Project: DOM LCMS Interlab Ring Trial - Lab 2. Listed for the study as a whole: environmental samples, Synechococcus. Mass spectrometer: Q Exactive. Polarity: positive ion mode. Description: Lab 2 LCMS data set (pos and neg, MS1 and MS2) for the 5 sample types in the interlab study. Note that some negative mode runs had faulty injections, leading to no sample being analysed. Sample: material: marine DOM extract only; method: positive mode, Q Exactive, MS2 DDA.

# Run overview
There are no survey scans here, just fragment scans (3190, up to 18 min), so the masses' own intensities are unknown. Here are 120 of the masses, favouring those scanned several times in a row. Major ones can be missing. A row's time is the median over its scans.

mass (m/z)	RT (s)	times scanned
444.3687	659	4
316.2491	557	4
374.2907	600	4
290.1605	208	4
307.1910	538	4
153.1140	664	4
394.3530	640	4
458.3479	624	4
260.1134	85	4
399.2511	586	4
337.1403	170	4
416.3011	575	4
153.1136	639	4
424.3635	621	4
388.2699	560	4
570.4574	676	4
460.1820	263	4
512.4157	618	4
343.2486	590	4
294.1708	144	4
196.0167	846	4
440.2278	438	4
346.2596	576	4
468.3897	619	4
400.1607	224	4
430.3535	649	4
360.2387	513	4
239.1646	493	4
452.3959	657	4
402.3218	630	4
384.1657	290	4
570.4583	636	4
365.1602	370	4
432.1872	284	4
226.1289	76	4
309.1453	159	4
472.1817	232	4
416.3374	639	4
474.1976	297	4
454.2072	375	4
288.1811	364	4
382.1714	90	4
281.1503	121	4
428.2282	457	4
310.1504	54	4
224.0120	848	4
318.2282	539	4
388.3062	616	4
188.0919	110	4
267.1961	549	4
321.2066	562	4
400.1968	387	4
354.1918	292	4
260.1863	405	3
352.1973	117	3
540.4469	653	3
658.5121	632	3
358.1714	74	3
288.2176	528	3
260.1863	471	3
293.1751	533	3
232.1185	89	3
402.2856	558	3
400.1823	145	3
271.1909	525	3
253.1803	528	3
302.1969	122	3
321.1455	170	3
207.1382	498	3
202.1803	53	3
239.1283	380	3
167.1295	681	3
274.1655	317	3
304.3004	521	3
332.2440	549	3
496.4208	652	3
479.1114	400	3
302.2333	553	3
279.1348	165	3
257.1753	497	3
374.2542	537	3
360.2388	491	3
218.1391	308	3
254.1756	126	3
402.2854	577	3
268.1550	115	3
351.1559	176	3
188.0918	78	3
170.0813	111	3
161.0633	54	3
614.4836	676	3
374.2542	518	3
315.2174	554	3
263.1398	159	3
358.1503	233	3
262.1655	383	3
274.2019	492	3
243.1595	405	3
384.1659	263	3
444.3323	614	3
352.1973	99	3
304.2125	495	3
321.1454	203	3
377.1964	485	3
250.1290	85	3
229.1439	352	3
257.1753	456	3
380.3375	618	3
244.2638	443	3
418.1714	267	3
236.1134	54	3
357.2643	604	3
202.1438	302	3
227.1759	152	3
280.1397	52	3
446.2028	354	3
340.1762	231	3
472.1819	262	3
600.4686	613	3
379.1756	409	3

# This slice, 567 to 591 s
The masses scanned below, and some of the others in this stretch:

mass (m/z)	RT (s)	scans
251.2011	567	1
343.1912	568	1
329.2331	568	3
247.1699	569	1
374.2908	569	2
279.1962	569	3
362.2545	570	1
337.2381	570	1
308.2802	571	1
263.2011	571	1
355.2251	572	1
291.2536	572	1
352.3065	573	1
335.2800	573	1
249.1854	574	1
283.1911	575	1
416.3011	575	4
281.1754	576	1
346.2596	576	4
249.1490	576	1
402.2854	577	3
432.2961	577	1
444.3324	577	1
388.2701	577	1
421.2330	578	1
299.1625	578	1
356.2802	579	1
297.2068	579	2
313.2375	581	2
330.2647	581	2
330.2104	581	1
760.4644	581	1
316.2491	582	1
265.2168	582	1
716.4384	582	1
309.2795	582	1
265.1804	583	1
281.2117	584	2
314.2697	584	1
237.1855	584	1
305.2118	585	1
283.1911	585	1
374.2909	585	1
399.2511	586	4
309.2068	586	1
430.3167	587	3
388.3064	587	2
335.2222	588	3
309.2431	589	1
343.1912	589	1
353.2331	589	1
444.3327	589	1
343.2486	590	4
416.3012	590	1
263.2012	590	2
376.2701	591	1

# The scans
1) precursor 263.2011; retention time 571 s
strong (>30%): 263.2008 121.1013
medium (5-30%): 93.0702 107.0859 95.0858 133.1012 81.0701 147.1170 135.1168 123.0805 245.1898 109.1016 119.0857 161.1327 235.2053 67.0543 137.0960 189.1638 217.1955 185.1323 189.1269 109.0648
Composition C17H27O2+; not identified further. (p = 1.00).
Peak assignments: 67.0543 C5H7+ | 81.0701 C6H9+ | 93.0702 C7H9+ | 95.0858 C7H11+ | 107.0859 C8H11+ | 109.0648 C7H9O+ | 109.1016 C8H13+ | 119.0857 C9H11+ | 121.1013 C9H13+ | 133.1012 C10H13+ | 135.1168 C10H15+ | 137.0960 C9H13O+ | 147.1170 C11H15+ | 161.1327 C12H17+ | 185.1323 C14H17+ | 189.1269 C13H17O+ loss of C4H10O | 189.1638 C14H21+ loss of C3H6O2 | 217.1955 C16H25+ loss of CH2O2 | 235.2053 C16H27O+ loss of CO | 245.1898 C17H25O+ loss of H2O | 263.2008 C17H27O2+ precursor

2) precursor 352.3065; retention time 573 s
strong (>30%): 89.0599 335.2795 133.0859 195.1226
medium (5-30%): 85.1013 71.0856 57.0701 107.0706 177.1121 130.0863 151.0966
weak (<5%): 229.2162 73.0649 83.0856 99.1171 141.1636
Ion C18H42NO5+, likely [M+NH4]+ of C18H38O5; structure open. (p = 0.97). Class: Organooxygen compounds.
Peak assignments: 57.0701 C4H9+ | 71.0856 C5H11+ | 73.0649 C4H9O+ | 85.1013 C6H13+ | 107.0706 C4H11O3+ | 151.0966 C6H15O4+ | 195.1226 C8H19O5+ | 335.2795 C18H39O5+ loss of NH3
Structure candidates for C18H38O5 [M+NH4]+, most likely first: 37% 2-[2-[2-(2-decoxyethoxy)ethoxy]ethoxy]ethanol, CCCCCCCCCCOCCOCCOCCOCCO | 5% 2-[2-[2-[2-(8-methylnonoxy)ethoxy]ethoxy]ethoxy]ethanol, CC(C)CCCCCCCOCCOCCOCCOCCO | 58% not listed

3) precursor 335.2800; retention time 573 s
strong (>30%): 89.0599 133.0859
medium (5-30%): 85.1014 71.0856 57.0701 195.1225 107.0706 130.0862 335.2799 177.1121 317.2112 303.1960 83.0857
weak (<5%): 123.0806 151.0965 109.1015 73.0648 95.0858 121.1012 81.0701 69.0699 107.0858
Appears at about the same time as scan 2, and together they fit one molecule, C18H38O5, as [M+NH4]+ there and [M+H]+ here. Tentatively 2-[2-[2-(2-decoxyethoxy)ethoxy]ethoxy]ethanol, CCCCCCCCCCOCCOCCOCCOCCO or a related isomer (C18H38O5, [M+H]+). (p = 0.67). Class: Organooxygen compounds.
Peak assignments: 57.0701 C4H9+ | 71.0856 C5H11+ | 83.0857 C6H11+ | 85.1014 C6H13+ | 107.0706 C4H11O3+ | 109.1015 C8H13+ | 151.0965 C6H15O4+ | 195.1225 C8H19O5+ | 335.2799 C18H39O5+ precursor

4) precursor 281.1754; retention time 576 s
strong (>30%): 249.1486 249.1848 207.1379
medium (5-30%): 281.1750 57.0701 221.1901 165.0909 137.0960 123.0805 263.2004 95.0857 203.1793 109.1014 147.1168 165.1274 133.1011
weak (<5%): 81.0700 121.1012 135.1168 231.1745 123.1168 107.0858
Composition C16H25O4+; not identified further. (p = 1.00).
Peak assignments: 57.0701 C4H9+ | 81.0700 C6H9+ | 95.0857 C7H11+ | 109.1014 C8H13+ | 121.1012 C9H13+ | 123.1168 C9H15+ | 133.1011 C10H13+ | 135.1168 C10H15+ | 137.0960 C9H13O+ | 147.1168 C11H15+ | 165.0909 C10H13O2+ | 165.1274 C11H17O+ | 203.1793 C15H23+ loss of CH2O4 | 207.1379 C13H19O2+ loss of C3H6O2 | 249.1486 C15H21O3+ loss of CH4O | 281.1750 C16H25O4+ precursor

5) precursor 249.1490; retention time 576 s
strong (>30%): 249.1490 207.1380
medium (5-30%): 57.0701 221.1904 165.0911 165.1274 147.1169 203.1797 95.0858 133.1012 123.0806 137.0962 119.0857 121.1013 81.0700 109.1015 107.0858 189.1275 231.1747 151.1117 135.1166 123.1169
Composition C15H21O3+; not identified further. (p = 1.00).
Peak assignments: 57.0701 C4H9+ | 81.0700 C6H9+ | 95.0858 C7H11+ | 107.0858 C8H11+ | 109.1015 C8H13+ | 119.0857 C9H11+ | 121.1013 C9H13+ | 123.1169 C9H15+ | 133.1012 C10H13+ | 135.1166 C10H15+ | 137.0962 C9H13O+ | 147.1169 C11H15+ | 151.1117 C10H15O+ loss of C5H6O2 | 165.0911 C10H13O2+ loss of C5H8O | 165.1274 C11H17O+ loss of C4H4O2 | 189.1275 C13H17O+ loss of C2H4O2 | 207.1380 C13H19O2+ loss of C2H2O | 249.1490 C15H21O3+ precursor

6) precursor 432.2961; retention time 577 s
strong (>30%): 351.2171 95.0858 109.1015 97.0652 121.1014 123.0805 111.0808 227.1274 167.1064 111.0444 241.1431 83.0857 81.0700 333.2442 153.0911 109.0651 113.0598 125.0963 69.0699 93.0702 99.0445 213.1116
Ion C22H42NO7+, likely [M+NH4]+ of C22H38O7; structure open. (p = 0.91).
Peak assignments: 69.0699 C5H9+ | 81.0700 C6H9+ | 83.0857 C6H11+ | 93.0702 C7H9+ | 95.0858 C7H11+ | 97.0652 C6H9O+ | 99.0445 C5H7O2+ | 109.0651 C7H9O+ | 109.1015 C8H13+ | 111.0444 C6H7O2+ | 111.0808 C7H11O+ | 113.0598 C6H9O2+ | 121.1014 C9H13+ | 125.0963 C8H13O+ | 153.0911 C9H13O2+ | 167.1064 C10H15O2+ | 213.1116 C11H17O4+ | 227.1274 C12H19O4+ | 241.1431 C13H21O4+ | 333.2442 C21H33O3+ | 351.2171 C20H31O5+

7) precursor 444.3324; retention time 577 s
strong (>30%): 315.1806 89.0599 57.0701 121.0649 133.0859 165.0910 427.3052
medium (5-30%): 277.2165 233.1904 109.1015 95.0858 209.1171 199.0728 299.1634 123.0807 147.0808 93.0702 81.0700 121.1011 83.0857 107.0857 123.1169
Composition C24H46NO6+; not identified further. (p = 1.00).
Peak assignments: 57.0701 C4H9+ | 81.0700 C6H9+ | 83.0857 C6H11+ | 93.0702 C7H9+ | 95.0858 C7H11+ | 107.0857 C8H11+ | 109.1015 C8H13+ | 121.0649 C8H9O+ | 121.1011 C9H13+ | 123.1169 C9H15+ | 147.0808 C10H11O+ | 165.0910 C10H13O2+ | 209.1171 C12H17O3+ | 233.1904 C16H25O+ | 315.1806 C16H27O6+ | 427.3052 C24H43O6+ loss of NH3

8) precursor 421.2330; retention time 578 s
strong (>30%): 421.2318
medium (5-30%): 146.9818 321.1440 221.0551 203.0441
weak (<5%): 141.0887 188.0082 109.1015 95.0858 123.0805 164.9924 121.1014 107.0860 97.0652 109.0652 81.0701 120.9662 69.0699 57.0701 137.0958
Ion C18H39NaO7P+, likely [M+Na]+ of C18H39O7P; structure open. (p = 0.99).
Peak assignments: 95.0858 C7H11+ | 109.1015 C8H13+ | 141.0887 C6H14NaO2+ | 146.9818 C2H5NaO4P+ | 203.0441 C6H13NaO4P+ | 221.0551 C6H15NaO5P+ | 321.1440 C12H27NaO6P+ | 421.2318 C18H39NaO7P+ precursor
Structure candidates for C18H39O7P [M+Na]+, most likely first: 17% Tri(butoxyethyl)phosphate, CCCCOCCOP(=O)(OCCOCCCC)OCCOCCCC | 83% not listed

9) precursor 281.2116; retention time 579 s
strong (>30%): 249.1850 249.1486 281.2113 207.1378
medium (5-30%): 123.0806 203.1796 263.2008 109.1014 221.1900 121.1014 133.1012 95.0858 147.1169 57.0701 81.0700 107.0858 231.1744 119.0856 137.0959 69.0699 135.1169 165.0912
Composition C17H29O3+; not identified further. (p = 1.00).
Peak assignments: 57.0701 C4H9+ | 69.0699 C5H9+ | 81.0700 C6H9+ | 95.0858 C7H11+ | 107.0858 C8H11+ | 109.1014 C8H13+ | 119.0856 C9H11+ | 121.1014 C9H13+ | 133.1012 C10H13+ | 135.1169 C10H15+ | 137.0959 C9H13O+ | 147.1169 C11H15+ | 165.0912 C10H13O2+ | 203.1796 C15H23+ loss of C2H6O3 | 207.1378 C13H19O2+ loss of C4H10O | 221.1900 C15H25O+ loss of C2H4O2 | 231.1744 C16H23O+ | 249.1850 C16H25O2+ loss of CH4O | 263.2008 C17H27O2+ loss of H2O | 281.2113 C17H29O3+ precursor

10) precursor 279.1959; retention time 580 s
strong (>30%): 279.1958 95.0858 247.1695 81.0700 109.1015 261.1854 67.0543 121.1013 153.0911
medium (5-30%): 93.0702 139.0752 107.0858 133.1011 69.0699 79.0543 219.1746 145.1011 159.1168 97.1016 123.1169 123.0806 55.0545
Composition C17H27O3+; not identified further. (p = 1.00).
Peak assignments: 55.0545 C4H7+ | 67.0543 C5H7+ | 69.0699 C5H9+ | 79.0543 C6H7+ | 81.0700 C6H9+ | 93.0702 C7H9+ | 95.0858 C7H11+ | 97.1016 C7H13+ | 107.0858 C8H11+ | 109.1015 C8H13+ | 121.1013 C9H13+ | 123.1169 C9H15+ | 133.1011 C10H13+ | 139.0752 C8H11O2+ | 145.1011 C11H13+ | 153.0911 C9H13O2+ | 159.1168 C12H15+ | 219.1746 C15H23O+ loss of C2H4O2 | 247.1695 C16H23O2+ loss of CH4O | 261.1854 C17H25O2+ loss of H2O | 279.1958 C17H27O3+ precursor

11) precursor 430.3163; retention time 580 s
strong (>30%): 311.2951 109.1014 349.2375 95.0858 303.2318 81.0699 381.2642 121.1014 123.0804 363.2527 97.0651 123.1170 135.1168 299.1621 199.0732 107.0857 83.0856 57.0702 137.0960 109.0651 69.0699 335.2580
Ion C23H44NO6+, likely [M+NH4]+ of C23H40O6; structure open. (p = 0.95).
Peak assignments: 57.0702 C4H9+ | 69.0699 C5H9+ | 81.0699 C6H9+ | 83.0856 C6H11+ | 95.0858 C7H11+ | 97.0651 C6H9O+ | 107.0857 C8H11+ | 109.0651 C7H9O+ | 109.1014 C8H13+ | 121.1014 C9H13+ | 123.1170 C9H15+ | 135.1168 C10H15+ | 137.0960 C9H13O+ | 303.2318 C20H31O2+ | 311.2951 C20H39O2+ | 335.2580 C21H35O3+ | 349.2375 C21H33O4+ | 363.2527 C22H35O4+ | 381.2642 C22H37O5+

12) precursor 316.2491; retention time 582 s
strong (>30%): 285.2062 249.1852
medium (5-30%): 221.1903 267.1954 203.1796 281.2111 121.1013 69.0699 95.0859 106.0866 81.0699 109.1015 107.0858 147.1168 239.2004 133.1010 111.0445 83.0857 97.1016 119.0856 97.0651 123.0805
Composition C17H34NO4+; not identified further. (p = 1.00).
Peak assignments: 69.0699 C5H9+ | 81.0699 C6H9+ | 83.0857 C6H11+ | 95.0859 C7H11+ | 97.0651 C6H9O+ | 97.1016 C7H13+ | 107.0858 C8H11+ | 109.1015 C8H13+ | 111.0445 C6H7O2+ | 119.0856 C9H11+ | 121.1013 C9H13+ | 133.1010 C10H13+ | 147.1168 C11H15+ | 203.1796 C15H23+ | 221.1903 C15H25O+ | 239.2004 C15H27O2+ loss of C2H7NO2 | 249.1852 C16H25O2+ | 267.1954 C16H27O3+ | 281.2111 C17H29O3+ loss of H2O + NH3 | 285.2062 C16H29O4+ loss of CH5N

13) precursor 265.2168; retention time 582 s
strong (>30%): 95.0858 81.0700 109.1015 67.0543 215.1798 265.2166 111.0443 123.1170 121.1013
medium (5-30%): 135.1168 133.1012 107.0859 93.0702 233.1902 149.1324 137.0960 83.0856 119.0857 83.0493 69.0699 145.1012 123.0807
Composition C17H29O2+; not identified further. (p = 1.00). Class: Fatty Acyls.
Peak assignments: 67.0543 C5H7+ | 69.0699 C5H9+ | 81.0700 C6H9+ | 83.0493 C5H7O+ | 83.0856 C6H11+ | 93.0702 C7H9+ | 95.0858 C7H11+ | 107.0859 C8H11+ | 109.1015 C8H13+ | 111.0443 C6H7O2+ | 119.0857 C9H11+ | 121.1013 C9H13+ | 123.1170 C9H15+ | 133.1012 C10H13+ | 135.1168 C10H15+ | 137.0960 C9H13O+ | 145.1012 C11H13+ | 149.1324 C11H17+ | 215.1798 C16H23+ | 233.1902 C16H25O+ loss of CH4O | 265.2166 C17H29O2+ precursor

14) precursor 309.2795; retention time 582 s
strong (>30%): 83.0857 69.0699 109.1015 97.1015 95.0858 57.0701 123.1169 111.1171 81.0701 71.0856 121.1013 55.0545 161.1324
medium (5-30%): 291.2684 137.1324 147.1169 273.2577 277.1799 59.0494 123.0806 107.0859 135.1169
Composition C20H37O2+; not identified further. (p = 1.00). Class: Fatty Acyls.
Peak assignments: 55.0545 C4H7+ | 57.0701 C4H9+ | 59.0494 C3H7O+ | 69.0699 C5H9+ | 71.0856 C5H11+ | 81.0701 C6H9+ | 83.0857 C6H11+ | 95.0858 C7H11+ | 97.1015 C7H13+ | 107.0859 C8H11+ | 109.1015 C8H13+ | 111.1171 C8H15+ | 121.1013 C9H13+ | 123.1169 C9H15+ | 135.1169 C10H15+ | 137.1324 C10H17+ | 147.1169 C11H15+ | 161.1324 C12H17+ | 273.2577 C20H33+ loss of 2 H2O | 291.2684 C20H35O+ loss of H2O

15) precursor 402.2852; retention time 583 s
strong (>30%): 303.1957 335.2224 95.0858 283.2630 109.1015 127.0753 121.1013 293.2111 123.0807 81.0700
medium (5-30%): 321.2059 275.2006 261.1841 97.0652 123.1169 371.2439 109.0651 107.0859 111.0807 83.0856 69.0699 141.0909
Ion C21H40NO6+, likely [M+NH4]+ of C21H36O6; structure open. (p = 0.96).
Peak assignments: 69.0699 C5H9+ | 81.0700 C6H9+ | 83.0856 C6H11+ | 95.0858 C7H11+ | 97.0652 C6H9O+ | 107.0859 C8H11+ | 109.0651 C7H9O+ | 109.1015 C8H13+ | 111.0807 C7H11O+ | 121.1013 C9H13+ | 123.1169 C9H15+ | 127.0753 C7H11O2+ | 141.0909 C8H13O2+ | 275.2006 C18H27O2+ | 283.2630 C18H35O2+ | 293.2111 C18H29O3+ | 303.1957 C19H27O3+ | 321.2059 C19H29O4+ | 335.2224 C20H31O4+ | 371.2439 C20H35O6+ loss of CH5N

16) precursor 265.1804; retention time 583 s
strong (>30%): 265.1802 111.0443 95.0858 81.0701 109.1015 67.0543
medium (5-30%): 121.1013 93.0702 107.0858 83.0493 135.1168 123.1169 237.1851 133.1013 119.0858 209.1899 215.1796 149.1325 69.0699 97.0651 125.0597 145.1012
Composition C16H25O3+; not identified further. (p = 0.99).
Peak assignments: 67.0543 C5H7+ | 69.0699 C5H9+ | 81.0701 C6H9+ | 83.0493 C5H7O+ | 93.0702 C7H9+ | 95.0858 C7H11+ | 97.0651 C6H9O+ | 107.0858 C8H11+ | 109.1015 C8H13+ | 111.0443 C6H7O2+ | 119.0858 C9H11+ | 121.1013 C9H13+ | 123.1169 C9H15+ | 125.0597 C7H9O2+ | 133.1013 C10H13+ | 135.1168 C10H15+ | 145.1012 C11H13+ | 149.1325 C11H17+ | 209.1899 C14H25O+ loss of C2O2 | 237.1851 C15H25O2+ loss of CO | 265.1802 C16H25O3+ precursor

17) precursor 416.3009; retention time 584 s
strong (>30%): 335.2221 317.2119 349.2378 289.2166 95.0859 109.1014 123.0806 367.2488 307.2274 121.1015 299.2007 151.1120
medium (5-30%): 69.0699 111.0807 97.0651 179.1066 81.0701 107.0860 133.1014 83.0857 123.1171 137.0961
Ion C22H42NO6+, likely [M+NH4]+ of C22H38O6; structure open. (p = 0.95).
Peak assignments: 69.0699 C5H9+ | 81.0701 C6H9+ | 83.0857 C6H11+ | 95.0859 C7H11+ | 97.0651 C6H9O+ | 107.0860 C8H11+ | 109.1014 C8H13+ | 111.0807 C7H11O+ | 121.1015 C9H13+ | 123.1171 C9H15+ | 133.1014 C10H13+ | 137.0961 C9H13O+ | 151.1120 C10H15O+ | 179.1066 C11H15O2+ | 289.2166 C19H29O2+ | 299.2007 C20H27O2+ | 307.2274 C19H31O3+ | 317.2119 C20H29O3+ | 335.2221 C20H31O4+ | 349.2378 C21H33O4+ | 367.2488 C21H35O5+

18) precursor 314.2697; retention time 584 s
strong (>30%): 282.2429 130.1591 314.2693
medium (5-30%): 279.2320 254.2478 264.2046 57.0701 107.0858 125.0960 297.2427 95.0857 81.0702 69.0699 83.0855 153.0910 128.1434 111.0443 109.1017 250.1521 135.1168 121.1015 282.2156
Composition C18H36NO3+; not identified further. (p = 1.00). Class: Fatty Acyls.
Peak assignments: 57.0701 C4H9+ | 69.0699 C5H9+ | 81.0702 C6H9+ | 83.0855 C6H11+ | 95.0857 C7H11+ | 107.0858 C8H11+ | 109.1017 C8H13+ | 111.0443 C6H7O2+ | 121.1015 C9H13+ | 125.0960 C8H13O+ | 128.1434 C8H18N+ | 130.1591 C8H20N+ | 135.1168 C10H15+ | 153.0910 C9H13O2+ | 254.2478 C16H32NO+ loss of C2H4O2 | 279.2320 C18H31O2+ loss of H2O + NH3 | 282.2429 C17H32NO2+ loss of CH4O | 297.2427 C18H33O3+ loss of NH3 | 314.2693 C18H36NO3+ precursor

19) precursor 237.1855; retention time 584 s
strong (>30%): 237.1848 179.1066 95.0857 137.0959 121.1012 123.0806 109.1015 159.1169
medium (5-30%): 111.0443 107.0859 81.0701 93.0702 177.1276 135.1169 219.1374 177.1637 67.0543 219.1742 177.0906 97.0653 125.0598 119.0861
Composition C15H25O2+; not identified further. (p = 1.00).
Peak assignments: 67.0543 C5H7+ | 81.0701 C6H9+ | 93.0702 C7H9+ | 95.0857 C7H11+ | 97.0653 C6H9O+ | 107.0859 C8H11+ | 109.1015 C8H13+ | 111.0443 C6H7O2+ | 119.0861 C9H11+ | 121.1012 C9H13+ | 125.0598 C7H9O2+ | 135.1169 C10H15+ | 137.0959 C9H13O+ | 159.1169 C12H15+ | 177.1276 C12H17O+ loss of C3H8O | 177.1637 C13H21+ loss of C2H4O2 | 179.1066 C11H15O2+ loss of C4H10 | 219.1742 C15H23O+ loss of H2O | 237.1848 C15H25O2+ precursor

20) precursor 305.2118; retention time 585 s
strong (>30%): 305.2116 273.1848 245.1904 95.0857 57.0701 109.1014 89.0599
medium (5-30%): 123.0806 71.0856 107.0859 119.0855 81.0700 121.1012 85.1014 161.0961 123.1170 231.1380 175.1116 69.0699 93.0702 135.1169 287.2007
Composition C19H29O3+; not identified further. (p = 1.00).
Peak assignments: 57.0701 C4H9+ | 69.0699 C5H9+ | 71.0856 C5H11+ | 81.0700 C6H9+ | 85.1014 C6H13+ | 93.0702 C7H9+ | 95.0857 C7H11+ | 107.0859 C8H11+ | 109.1014 C8H13+ | 119.0855 C9H11+ | 121.1012 C9H13+ | 123.1170 C9H15+ | 135.1169 C10H15+ | 161.0961 C11H13O+ | 175.1116 C12H15O+ | 231.1380 C15H19O2+ loss of C4H10O | 245.1904 C17H25O+ loss of C2H4O2 | 273.1848 C18H25O2+ loss of CH4O | 287.2007 C19H27O2+ loss of H2O | 305.2116 C19H29O3+ precursor

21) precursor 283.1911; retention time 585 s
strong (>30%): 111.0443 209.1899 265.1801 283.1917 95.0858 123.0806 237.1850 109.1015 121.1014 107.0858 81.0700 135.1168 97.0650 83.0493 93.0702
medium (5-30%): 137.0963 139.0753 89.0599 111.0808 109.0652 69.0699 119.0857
Composition C16H27O4+; not identified further. (p = 1.00).
Peak assignments: 69.0699 C5H9+ | 81.0700 C6H9+ | 83.0493 C5H7O+ | 93.0702 C7H9+ | 95.0858 C7H11+ | 97.0650 C6H9O+ | 107.0858 C8H11+ | 109.0652 C7H9O+ | 109.1015 C8H13+ | 111.0443 C6H7O2+ | 111.0808 C7H11O+ | 119.0857 C9H11+ | 121.1014 C9H13+ | 135.1168 C10H15+ | 137.0963 C9H13O+ | 139.0753 C8H11O2+ | 209.1899 C14H25O+ loss of C2H2O3 | 237.1850 C15H25O2+ loss of CH2O2 | 265.1801 C16H25O3+ loss of H2O | 283.1917 C16H27O4+ precursor

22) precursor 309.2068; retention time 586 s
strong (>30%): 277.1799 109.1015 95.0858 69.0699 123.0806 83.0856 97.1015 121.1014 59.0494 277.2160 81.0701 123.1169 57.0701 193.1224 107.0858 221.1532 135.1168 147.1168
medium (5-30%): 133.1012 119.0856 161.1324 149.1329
Composition C18H29O4+; not identified further. (p = 0.99).
Peak assignments: 57.0701 C4H9+ | 59.0494 C3H7O+ | 69.0699 C5H9+ | 81.0701 C6H9+ | 83.0856 C6H11+ | 95.0858 C7H11+ | 97.1015 C7H13+ | 107.0858 C8H11+ | 109.1015 C8H13+ | 119.0856 C9H11+ | 121.1014 C9H13+ | 123.1169 C9H15+ | 133.1012 C10H13+ | 135.1168 C10H15+ | 147.1168 C11H15+ | 149.1329 C11H17+ | 161.1324 C12H17+ | 193.1224 C12H17O2+ | 221.1532 C14H21O2+ loss of C4H8O2 | 277.1799 C17H25O3+ loss of CH4O

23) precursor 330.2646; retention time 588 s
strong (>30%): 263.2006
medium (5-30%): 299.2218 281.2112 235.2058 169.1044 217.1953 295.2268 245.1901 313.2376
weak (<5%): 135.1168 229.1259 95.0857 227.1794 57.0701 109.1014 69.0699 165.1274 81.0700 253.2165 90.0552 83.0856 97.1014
Composition C18H36NO4+; not identified further. (p = 1.00).
Peak assignments: 95.0857 C7H11+ | 135.1168 C10H15+ | 217.1953 C16H25+ | 227.1794 C17H23+ | 235.2058 C16H27O+ | 245.1901 C17H25O+ | 263.2006 C17H27O2+ | 281.2112 C17H29O3+ | 295.2268 C18H31O3+ loss of H2O + NH3 | 299.2218 C17H31O4+ loss of CH5N | 313.2376 C18H33O4+ loss of NH3

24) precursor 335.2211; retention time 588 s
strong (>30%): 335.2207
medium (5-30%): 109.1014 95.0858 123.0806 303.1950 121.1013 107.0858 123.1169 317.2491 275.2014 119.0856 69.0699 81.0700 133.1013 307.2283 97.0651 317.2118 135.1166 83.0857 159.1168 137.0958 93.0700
Composition C20H31O4+; not identified further. (p = 0.98).
Peak assignments: 69.0699 C5H9+ | 81.0700 C6H9+ | 83.0857 C6H11+ | 93.0700 C7H9+ | 95.0858 C7H11+ | 97.0651 C6H9O+ | 107.0858 C8H11+ | 109.1014 C8H13+ | 119.0856 C9H11+ | 121.1013 C9H13+ | 123.1169 C9H15+ | 133.1013 C10H13+ | 135.1166 C10H15+ | 137.0958 C9H13O+ | 159.1168 C12H15+ | 275.2014 C18H27O2+ loss of C2H4O2 | 303.1950 C19H27O3+ loss of CH4O | 307.2283 C19H31O3+ loss of CO | 317.2118 C20H29O3+ loss of H2O | 335.2207 C20H31O4+ precursor

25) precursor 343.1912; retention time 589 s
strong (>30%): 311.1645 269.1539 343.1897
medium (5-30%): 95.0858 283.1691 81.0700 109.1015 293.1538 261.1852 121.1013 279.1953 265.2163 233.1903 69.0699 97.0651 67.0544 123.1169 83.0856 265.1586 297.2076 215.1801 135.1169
Composition C21H27O4+; not identified further. (p = 0.99).
Peak assignments: 67.0544 C5H7+ | 69.0699 C5H9+ | 81.0700 C6H9+ | 83.0856 C6H11+ | 95.0858 C7H11+ | 97.0651 C6H9O+ | 109.1015 C8H13+ | 121.1013 C9H13+ | 123.1169 C9H15+ | 135.1169 C10H15+ | 215.1801 C16H23+ | 261.1852 C17H25O2+ loss of C4H2O2 | 265.1586 C19H21O+ loss of C2H6O3 | 269.1539 C18H21O2+ loss of C3H6O2 | 283.1691 C19H23O2+ loss of C2H4O2 | 293.1538 C20H21O2+ | 311.1645 C20H23O3+ loss of CH4O | 343.1897 C21H27O4+ precursor

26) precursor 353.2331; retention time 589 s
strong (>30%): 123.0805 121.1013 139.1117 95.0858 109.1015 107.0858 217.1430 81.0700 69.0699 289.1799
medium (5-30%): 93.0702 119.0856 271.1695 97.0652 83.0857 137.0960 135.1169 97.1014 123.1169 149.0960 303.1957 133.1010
Composition C20H33O5+; not identified further. (p = 1.00).
Peak assignments: 69.0699 C5H9+ | 81.0700 C6H9+ | 83.0857 C6H11+ | 93.0702 C7H9+ | 95.0858 C7H11+ | 97.0652 C6H9O+ | 97.1014 C7H13+ | 107.0858 C8H11+ | 109.1015 C8H13+ | 119.0856 C9H11+ | 121.1013 C9H13+ | 123.1169 C9H15+ | 133.1010 C10H13+ | 135.1169 C10H15+ | 137.0960 C9H13O+ | 139.1117 C9H15O+ | 149.0960 C10H13O+ | 217.1430 C11H21O4+ | 271.1695 C18H23O2+ | 289.1799 C18H25O3+ | 303.1957 C19H27O3+

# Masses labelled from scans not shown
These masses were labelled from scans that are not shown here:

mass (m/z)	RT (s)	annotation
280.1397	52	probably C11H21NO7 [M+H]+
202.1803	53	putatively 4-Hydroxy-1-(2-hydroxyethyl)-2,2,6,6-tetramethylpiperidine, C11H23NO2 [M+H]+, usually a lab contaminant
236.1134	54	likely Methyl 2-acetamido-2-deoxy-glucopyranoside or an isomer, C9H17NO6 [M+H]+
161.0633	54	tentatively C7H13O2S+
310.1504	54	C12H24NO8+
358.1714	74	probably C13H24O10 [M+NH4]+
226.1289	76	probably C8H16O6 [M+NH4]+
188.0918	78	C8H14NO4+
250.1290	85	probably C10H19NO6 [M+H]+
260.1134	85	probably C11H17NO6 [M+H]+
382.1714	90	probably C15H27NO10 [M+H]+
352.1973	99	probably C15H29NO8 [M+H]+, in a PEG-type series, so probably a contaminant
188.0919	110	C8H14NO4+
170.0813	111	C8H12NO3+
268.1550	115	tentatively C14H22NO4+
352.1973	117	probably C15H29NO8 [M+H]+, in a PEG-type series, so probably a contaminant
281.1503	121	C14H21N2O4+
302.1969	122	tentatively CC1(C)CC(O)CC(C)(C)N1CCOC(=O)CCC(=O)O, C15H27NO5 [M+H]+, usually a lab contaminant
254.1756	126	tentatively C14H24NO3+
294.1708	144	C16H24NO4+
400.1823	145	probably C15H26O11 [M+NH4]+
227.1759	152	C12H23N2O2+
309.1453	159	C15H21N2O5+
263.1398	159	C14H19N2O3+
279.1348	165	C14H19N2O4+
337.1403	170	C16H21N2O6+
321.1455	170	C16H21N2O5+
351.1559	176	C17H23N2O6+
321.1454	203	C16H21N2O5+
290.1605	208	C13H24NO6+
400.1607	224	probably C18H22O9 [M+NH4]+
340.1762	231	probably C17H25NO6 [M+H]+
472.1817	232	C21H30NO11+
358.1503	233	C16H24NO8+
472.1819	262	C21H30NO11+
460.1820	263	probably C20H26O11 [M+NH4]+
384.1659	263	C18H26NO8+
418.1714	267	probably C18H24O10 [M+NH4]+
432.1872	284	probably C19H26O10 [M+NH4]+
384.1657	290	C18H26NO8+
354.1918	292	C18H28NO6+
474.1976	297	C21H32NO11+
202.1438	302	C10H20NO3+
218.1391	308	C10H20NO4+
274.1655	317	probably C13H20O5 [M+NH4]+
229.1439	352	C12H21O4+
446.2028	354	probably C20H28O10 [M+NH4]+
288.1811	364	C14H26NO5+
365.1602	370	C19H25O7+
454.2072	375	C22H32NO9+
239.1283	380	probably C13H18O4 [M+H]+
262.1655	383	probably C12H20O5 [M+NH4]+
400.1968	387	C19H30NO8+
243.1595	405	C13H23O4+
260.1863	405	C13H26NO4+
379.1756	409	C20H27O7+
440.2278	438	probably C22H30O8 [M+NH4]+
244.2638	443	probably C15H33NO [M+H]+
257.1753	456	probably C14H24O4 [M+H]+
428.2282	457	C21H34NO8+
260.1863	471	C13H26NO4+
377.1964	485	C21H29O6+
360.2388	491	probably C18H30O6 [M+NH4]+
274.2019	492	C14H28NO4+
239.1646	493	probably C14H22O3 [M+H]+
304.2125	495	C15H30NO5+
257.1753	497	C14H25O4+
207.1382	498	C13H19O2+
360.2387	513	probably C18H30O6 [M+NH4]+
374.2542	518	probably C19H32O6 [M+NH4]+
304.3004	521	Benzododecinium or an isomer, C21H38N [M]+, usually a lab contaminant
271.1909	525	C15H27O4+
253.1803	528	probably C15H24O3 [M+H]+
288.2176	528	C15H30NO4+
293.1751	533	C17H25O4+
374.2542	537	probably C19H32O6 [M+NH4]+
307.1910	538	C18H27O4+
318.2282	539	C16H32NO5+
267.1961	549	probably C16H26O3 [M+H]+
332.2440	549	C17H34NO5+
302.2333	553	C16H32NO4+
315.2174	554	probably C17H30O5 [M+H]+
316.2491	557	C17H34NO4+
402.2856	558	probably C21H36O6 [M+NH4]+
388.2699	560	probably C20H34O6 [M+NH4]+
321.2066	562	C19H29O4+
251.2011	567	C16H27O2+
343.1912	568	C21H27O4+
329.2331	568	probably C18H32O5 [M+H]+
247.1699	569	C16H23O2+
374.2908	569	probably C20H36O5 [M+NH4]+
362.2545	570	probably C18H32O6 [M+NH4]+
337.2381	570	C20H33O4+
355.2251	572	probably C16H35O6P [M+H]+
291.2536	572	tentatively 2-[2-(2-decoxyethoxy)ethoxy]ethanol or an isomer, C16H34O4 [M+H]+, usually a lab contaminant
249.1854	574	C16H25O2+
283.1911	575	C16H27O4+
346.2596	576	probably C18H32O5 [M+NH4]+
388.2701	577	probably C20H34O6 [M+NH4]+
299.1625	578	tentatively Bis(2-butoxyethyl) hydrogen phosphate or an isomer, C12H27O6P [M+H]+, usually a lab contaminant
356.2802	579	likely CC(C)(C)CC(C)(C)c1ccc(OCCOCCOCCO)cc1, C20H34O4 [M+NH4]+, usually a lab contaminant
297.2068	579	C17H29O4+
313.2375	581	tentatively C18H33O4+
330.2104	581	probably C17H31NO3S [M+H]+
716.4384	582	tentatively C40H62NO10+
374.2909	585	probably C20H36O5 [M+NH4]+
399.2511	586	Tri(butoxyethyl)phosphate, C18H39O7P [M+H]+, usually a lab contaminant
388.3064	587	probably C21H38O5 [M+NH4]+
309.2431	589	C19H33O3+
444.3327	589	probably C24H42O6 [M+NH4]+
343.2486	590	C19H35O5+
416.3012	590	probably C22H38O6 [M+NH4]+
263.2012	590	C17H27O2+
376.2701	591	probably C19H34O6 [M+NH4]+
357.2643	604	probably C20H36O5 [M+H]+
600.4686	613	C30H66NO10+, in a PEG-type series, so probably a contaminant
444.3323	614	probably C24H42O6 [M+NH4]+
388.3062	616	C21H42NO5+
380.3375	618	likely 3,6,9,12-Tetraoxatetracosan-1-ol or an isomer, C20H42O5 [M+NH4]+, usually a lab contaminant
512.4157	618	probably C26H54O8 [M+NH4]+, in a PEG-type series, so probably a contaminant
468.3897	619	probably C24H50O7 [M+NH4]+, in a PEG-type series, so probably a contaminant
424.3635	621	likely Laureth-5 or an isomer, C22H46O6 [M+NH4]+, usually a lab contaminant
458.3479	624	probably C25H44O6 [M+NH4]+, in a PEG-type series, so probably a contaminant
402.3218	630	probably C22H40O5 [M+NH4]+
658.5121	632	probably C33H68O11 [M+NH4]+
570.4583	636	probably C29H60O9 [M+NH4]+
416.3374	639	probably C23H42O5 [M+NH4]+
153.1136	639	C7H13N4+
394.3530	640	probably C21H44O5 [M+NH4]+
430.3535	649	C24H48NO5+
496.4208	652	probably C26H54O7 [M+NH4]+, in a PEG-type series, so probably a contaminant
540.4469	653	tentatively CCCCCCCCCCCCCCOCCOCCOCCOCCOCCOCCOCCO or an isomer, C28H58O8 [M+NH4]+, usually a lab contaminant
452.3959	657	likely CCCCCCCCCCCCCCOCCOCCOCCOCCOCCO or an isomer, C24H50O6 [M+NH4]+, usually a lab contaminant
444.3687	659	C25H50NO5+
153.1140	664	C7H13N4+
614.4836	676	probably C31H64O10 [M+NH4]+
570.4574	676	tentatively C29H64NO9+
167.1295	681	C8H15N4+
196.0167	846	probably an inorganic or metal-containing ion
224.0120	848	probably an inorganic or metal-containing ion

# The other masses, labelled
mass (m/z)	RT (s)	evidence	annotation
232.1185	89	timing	probably [M+H-H2O]+ of the molecule that gives 250.1290 (C10H19NO6)
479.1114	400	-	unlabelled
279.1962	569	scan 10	C17H27O3+
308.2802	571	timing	probably [M+NH4]+ of the molecule that gives 291.2536 (tentatively 2-[2-(2-decoxyethoxy)ethoxy]ethanol or an isomer), usually a lab contaminant
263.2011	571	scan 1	C17H27O2+
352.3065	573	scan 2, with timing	probably [M+NH4]+ of the molecule that gives 335.2800 (C18H38O5), usually a lab contaminant
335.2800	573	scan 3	tentatively 2-[2-[2-(2-decoxyethoxy)ethoxy]ethoxy]ethanol or an isomer, C18H38O5 [M+H]+, usually a lab contaminant
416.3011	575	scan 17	probably C22H38O6 [M+NH4]+
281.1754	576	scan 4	C16H25O4+
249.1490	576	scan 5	C15H21O3+
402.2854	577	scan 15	probably C21H36O6 [M+NH4]+
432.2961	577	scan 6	probably C22H38O7 [M+NH4]+
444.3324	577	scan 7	C24H46NO6+
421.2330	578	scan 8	probably C18H39O7P [M+Na]+
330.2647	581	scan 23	C18H36NO4+
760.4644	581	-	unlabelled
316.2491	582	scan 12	C17H34NO4+
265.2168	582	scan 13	C17H29O2+
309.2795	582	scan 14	C20H37O2+
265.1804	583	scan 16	C16H25O3+
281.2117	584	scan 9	C17H29O3+
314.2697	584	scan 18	C18H36NO3+
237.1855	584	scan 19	C15H25O2+
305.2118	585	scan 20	C19H29O3+
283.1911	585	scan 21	C16H27O4+
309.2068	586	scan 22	C18H29O4+
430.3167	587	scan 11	probably C23H40O6 [M+NH4]+
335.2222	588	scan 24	C20H31O4+
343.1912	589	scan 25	C21H27O4+
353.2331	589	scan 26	C20H33O5+
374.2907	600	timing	probably [M+NH4]+ of the molecule that gives 357.2643 (C20H36O5)

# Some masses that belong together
- At 85 s, 2 masses probably come from one molecule, C10H19NO6: 250.1290 [M+H]+ and 232.1185 [M+H-H2O]+.
- At 572 s, 2 masses probably come from one molecule, tentatively 2-[2-(2-decoxyethoxy)ethoxy]ethanol or an isomer (C16H34O4), usually a lab contaminant: 291.2536 [M+H]+ and 308.2802 [M+NH4]+.
- At 573 s, 2 masses probably come from one molecule, tentatively 2-[2-[2-(2-decoxyethoxy)ethoxy]ethoxy]ethanol or an isomer (C18H38O5), usually a lab contaminant: 335.2800 [M+H]+ and 352.3065 [M+NH4]+.
- At 604 s, 2 masses probably come from one molecule, C20H36O5: 357.2643 [M+H]+ and 374.2907 [M+NH4]+.